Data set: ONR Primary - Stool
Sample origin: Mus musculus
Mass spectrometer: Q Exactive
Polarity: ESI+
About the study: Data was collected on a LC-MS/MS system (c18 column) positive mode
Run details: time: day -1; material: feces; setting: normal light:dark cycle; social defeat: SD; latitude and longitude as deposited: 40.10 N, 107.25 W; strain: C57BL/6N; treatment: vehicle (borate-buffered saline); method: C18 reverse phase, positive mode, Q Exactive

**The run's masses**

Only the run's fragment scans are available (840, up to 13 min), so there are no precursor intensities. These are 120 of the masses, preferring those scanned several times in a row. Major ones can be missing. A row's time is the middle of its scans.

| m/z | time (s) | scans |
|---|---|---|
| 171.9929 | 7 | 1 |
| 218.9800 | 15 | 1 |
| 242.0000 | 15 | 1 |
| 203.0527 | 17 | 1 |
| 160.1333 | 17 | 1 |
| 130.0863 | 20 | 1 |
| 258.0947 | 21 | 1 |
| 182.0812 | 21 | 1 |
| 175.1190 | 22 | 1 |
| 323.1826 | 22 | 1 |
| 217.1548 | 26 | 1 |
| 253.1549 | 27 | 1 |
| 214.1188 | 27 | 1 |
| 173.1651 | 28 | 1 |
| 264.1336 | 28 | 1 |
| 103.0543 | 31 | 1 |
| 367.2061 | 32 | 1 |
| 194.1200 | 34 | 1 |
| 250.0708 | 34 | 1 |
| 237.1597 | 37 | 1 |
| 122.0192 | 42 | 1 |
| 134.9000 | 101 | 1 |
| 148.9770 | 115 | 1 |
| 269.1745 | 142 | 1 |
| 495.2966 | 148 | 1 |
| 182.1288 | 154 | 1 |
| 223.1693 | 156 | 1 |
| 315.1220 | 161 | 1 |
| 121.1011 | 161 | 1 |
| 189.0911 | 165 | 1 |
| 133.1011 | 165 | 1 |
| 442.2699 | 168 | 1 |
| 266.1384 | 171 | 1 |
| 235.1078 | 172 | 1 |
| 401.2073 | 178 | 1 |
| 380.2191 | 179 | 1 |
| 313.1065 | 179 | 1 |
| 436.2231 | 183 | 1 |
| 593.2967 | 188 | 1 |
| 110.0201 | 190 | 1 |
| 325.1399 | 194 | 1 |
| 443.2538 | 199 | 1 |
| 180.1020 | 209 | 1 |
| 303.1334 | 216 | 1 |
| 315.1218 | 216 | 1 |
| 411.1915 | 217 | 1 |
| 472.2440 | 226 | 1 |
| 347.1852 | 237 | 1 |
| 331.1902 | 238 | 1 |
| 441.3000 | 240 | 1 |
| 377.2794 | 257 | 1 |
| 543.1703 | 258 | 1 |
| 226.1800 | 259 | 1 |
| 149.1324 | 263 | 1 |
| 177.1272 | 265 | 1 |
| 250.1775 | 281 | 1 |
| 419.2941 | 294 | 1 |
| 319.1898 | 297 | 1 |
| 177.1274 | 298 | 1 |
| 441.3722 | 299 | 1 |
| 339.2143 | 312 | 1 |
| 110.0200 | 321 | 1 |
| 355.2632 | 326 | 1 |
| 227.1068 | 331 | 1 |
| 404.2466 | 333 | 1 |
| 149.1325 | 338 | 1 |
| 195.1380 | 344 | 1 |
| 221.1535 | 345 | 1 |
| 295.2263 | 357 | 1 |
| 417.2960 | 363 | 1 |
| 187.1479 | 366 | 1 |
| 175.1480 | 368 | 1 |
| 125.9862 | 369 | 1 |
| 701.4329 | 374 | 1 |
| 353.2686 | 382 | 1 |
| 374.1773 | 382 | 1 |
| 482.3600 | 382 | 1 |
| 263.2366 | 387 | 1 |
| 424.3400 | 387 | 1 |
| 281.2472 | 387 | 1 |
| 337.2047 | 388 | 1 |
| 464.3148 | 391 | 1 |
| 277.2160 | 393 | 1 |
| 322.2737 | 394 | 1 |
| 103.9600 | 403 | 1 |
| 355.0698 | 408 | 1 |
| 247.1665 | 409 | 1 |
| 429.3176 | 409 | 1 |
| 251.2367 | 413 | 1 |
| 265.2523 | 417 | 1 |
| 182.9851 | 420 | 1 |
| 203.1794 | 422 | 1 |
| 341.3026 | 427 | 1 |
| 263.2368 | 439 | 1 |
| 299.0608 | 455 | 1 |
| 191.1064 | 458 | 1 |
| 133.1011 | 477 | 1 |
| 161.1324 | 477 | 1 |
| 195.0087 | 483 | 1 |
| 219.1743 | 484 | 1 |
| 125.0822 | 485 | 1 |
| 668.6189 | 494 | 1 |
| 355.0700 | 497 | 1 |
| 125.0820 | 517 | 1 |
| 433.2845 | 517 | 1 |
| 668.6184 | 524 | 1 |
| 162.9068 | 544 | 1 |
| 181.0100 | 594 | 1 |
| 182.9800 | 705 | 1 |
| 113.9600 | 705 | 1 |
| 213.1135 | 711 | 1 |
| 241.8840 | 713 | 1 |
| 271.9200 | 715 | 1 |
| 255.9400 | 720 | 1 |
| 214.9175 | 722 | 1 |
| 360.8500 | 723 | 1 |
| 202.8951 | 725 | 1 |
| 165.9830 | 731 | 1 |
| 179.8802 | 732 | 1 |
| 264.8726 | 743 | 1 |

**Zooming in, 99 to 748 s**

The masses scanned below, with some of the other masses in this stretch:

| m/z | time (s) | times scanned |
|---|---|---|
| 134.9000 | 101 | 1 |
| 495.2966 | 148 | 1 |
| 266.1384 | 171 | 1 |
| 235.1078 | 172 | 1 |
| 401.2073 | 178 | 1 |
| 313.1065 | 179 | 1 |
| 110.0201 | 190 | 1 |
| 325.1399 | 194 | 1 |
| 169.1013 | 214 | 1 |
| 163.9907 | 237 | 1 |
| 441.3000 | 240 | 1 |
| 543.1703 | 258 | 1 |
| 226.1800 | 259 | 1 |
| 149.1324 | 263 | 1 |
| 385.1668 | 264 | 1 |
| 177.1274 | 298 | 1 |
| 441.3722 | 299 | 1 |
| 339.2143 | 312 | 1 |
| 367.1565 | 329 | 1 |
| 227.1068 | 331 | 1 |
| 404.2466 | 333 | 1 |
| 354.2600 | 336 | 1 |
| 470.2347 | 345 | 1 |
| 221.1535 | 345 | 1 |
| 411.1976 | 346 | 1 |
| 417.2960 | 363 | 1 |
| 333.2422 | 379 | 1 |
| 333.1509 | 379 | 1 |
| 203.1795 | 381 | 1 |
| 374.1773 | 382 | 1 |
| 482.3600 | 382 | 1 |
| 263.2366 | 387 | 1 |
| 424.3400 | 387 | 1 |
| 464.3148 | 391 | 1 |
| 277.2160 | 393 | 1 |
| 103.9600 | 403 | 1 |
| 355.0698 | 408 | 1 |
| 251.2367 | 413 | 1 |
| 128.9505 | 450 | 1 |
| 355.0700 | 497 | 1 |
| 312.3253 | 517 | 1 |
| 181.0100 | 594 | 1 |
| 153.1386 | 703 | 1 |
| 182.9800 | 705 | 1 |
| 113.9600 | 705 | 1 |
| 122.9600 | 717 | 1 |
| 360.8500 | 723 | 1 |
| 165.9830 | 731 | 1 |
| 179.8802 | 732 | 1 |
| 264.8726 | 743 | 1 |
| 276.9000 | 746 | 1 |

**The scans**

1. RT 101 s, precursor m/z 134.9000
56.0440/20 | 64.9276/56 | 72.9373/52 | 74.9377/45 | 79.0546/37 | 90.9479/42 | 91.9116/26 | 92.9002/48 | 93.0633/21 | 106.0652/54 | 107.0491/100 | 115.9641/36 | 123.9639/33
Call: Reads as inorganic or metal-containing ion. Confidence 0.65.

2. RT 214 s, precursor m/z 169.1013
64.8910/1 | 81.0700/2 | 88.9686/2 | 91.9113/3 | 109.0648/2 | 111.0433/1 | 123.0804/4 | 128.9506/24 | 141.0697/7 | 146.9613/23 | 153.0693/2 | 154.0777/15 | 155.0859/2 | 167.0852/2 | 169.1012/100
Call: Composition C13H13+; not identified further. May be an in-source fragment.

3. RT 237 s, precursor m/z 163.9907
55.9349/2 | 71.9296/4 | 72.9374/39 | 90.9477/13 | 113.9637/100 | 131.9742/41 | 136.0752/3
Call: Reads as inorganic or metal-containing ion. Confidence 0.80.

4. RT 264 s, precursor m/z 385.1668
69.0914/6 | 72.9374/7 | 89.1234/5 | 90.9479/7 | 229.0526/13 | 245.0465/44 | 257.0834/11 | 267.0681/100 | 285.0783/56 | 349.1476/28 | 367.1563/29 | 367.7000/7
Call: Ranked ion formulas (unconfirmed): C20H22FN4O3+, score 0.26. Neutral losses: H2O to 367.1563.

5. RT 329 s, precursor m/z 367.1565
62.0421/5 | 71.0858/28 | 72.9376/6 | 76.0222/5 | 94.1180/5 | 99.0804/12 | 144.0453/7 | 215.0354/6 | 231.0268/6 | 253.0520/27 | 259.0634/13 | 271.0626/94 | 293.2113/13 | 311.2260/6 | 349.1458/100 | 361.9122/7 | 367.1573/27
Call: Ranked ion formulas (unconfirmed): C22H24ClN2O+, score 0.82. The first would be C22H23ClN2O as [M+H]+. Under C22H24ClN2O+: fragments: 349.1458 C22H22ClN2+, 271.0626 C15H12ClN2O+, 259.0634 C14H12ClN2O+, 253.0520 C15H10ClN2+, 144.0453 C9H6NO+, 99.0804 C6H11O+, 71.0858 C5H11+. Neutral losses: H2O to 349.1458.

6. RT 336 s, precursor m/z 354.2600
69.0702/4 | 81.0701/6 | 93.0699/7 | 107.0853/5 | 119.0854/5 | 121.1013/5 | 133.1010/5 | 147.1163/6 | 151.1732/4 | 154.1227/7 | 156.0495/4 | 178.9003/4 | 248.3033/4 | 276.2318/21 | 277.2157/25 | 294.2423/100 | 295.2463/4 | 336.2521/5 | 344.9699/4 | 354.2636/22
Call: Low-mass fragments fit 154.1227 C9H16NO+, 147.1163 C11H15+, 121.1013 C9H13+, 119.0854 C9H11+, 107.0853 C8H11+, 93.0699 C7H9+, 81.0701 C6H9+.

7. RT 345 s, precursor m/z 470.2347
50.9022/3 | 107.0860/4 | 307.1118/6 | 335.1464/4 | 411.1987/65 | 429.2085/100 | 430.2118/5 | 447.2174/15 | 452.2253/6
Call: Ranked ion formulas (unconfirmed): C18H36N3O11+, score 0.36.

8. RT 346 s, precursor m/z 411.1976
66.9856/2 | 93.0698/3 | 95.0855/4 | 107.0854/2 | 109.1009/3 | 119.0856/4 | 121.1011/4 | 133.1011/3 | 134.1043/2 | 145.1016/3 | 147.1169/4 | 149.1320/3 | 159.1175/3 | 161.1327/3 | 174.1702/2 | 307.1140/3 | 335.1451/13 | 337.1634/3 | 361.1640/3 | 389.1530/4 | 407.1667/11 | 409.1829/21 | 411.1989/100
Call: Low-mass fragments fit 161.1327 C12H17+, 159.1175 C12H15+, 149.1320 C11H17+, 147.1169 C11H15+, 145.1016 C11H13+, 133.1011 C10H13+, 121.1011 C9H13+, 119.0856 C9H11+, 109.1009 C8H13+, 107.0854 C8H11+, 95.0855 C7H11+, 93.0698 C7H9+.

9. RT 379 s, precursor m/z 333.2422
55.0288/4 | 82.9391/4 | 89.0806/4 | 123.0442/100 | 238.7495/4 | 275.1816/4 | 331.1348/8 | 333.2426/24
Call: Best ion formula, uncertain: C21H33O3+. Confidence 0.88.
Candidates for C21H32O3 [M+H]+, with the chance of each:
  CC1(C)CCCC2(C)C1CCC(C)(O)C2Cc1ccc(O)c(O)c1 0.15
  CC1(C)CCCC2(C)C1CCC(C)(O)C2Cc1cc(O)ccc1O 0.04
  CC1(C)CCCC2(C)C1CCC(C)(O)C2Cc1cccc(O)c1O 0.03
  none of these 0.78
Fragment ions:
  123.0442 = C7H7O2+
  333.2426 = precursor

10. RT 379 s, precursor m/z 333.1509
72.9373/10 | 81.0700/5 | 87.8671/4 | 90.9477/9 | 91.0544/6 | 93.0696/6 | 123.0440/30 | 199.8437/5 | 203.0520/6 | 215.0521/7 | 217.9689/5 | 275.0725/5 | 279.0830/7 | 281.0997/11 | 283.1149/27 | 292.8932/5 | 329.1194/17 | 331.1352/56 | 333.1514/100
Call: Low-mass fragments fit 123.0440 C7H7O2+, 93.0696 C7H9+, 91.0544 C7H7+, 81.0700 C6H9+.

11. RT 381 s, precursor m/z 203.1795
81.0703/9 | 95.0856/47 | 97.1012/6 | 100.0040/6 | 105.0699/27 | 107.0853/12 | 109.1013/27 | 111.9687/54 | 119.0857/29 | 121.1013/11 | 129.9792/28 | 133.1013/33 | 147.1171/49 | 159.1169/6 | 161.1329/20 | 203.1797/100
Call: Composition C15H23+; not identified further. Confidence 1.00.
Fragment ions:
  81.0703 = C6H9+
  95.0856 = C7H11+
  97.1012 = C7H13+
  105.0699 = C8H9+ loss of C7H14
  107.0853 = C8H11+ loss of C7H12
  109.1013 = C8H13+ loss of C7H10
  119.0857 = C9H11+ loss of C6H12
  121.1013 = C9H13+ loss of C6H10
  133.1013 = C10H13+ loss of C5H10
  147.1171 = C11H15+ loss of C4H8
  159.1169 = C12H15+ loss of C3H8
  161.1329 = C12H17+ loss of C3H6
  203.1797 = precursor

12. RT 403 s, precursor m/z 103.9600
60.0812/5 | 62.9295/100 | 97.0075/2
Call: Reads as inorganic or metal-containing ion. This scan alone may not settle the call. Confidence 0.78.

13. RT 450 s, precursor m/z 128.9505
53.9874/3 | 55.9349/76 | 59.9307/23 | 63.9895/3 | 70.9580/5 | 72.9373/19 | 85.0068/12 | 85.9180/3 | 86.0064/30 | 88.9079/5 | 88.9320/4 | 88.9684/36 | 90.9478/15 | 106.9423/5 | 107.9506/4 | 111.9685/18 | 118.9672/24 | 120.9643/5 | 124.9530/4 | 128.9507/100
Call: Reads as inorganic or metal-containing ion. Confidence 0.80.

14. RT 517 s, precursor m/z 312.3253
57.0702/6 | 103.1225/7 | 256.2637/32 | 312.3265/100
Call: Ion C20H42NO+, likely [M+H]+ of C20H41NO; structure open. Confidence 0.77.
Fragment ions:
  57.0702 = C4H9+
  256.2637 = C16H34NO+ loss of C4H8
  312.3265 = precursor

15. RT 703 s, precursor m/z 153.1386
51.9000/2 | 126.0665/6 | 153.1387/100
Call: Best ion formula, uncertain: C9H17N2+. Another ion of the same compound would help confirm this.

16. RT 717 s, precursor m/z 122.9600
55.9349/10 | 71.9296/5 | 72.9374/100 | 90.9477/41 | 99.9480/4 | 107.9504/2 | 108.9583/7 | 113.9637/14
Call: Reads as inorganic or metal-containing ion. Confidence 0.80.

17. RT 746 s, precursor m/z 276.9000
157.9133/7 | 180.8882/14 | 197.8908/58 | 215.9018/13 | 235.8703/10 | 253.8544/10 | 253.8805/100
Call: Reads as inorganic or metal-containing ion. Confidence 0.80.

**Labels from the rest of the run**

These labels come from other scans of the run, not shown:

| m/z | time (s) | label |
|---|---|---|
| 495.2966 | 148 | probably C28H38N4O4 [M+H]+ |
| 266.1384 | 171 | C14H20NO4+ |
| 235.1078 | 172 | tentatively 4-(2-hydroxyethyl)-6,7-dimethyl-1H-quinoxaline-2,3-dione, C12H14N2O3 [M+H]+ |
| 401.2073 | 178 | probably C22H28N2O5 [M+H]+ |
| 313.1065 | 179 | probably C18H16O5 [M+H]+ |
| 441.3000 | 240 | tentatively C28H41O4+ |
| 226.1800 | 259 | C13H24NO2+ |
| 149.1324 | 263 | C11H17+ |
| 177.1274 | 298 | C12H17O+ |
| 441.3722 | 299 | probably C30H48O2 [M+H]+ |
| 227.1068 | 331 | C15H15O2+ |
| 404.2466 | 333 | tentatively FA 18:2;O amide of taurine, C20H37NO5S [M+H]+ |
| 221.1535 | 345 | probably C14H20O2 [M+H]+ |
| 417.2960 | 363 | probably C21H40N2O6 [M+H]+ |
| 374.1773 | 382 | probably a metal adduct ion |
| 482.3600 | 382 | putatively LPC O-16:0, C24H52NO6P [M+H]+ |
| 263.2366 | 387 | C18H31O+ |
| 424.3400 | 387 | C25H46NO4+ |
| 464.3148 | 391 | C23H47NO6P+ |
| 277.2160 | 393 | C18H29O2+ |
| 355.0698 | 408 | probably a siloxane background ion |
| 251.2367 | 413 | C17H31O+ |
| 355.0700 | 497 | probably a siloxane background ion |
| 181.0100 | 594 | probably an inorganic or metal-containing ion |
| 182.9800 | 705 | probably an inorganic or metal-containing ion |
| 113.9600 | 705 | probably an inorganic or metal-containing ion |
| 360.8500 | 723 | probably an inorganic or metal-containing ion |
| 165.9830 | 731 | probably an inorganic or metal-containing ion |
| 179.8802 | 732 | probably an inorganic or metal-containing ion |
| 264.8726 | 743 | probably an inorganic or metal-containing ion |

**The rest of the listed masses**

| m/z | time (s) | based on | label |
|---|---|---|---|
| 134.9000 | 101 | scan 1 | probably an inorganic or metal-containing ion |
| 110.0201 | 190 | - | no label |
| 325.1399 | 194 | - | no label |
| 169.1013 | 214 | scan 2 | probably C13H13+ |
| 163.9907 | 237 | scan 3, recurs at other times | probably an inorganic or metal-containing ion (perhaps background, or a peak's tail) |
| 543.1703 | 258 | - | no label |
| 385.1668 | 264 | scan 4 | no label |
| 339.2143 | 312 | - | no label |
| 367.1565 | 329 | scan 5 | no label |
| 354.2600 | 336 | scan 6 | no label |
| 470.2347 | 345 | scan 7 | no label |
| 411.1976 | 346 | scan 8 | no label |
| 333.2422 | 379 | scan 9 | tentatively C21H33O3+ |
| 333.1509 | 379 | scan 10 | no label |
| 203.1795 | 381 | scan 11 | C15H23+ |
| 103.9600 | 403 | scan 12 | probably an inorganic or metal-containing ion |
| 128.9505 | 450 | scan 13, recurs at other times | probably an inorganic or metal-containing ion (perhaps background, or a peak's tail) |
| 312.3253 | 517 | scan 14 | probably C20H41NO [M+H]+ |
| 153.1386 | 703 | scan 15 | tentatively C9H17N2+ |
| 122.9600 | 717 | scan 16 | probably an inorganic or metal-containing ion |
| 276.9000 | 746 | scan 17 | probably an inorganic or metal-containing ion |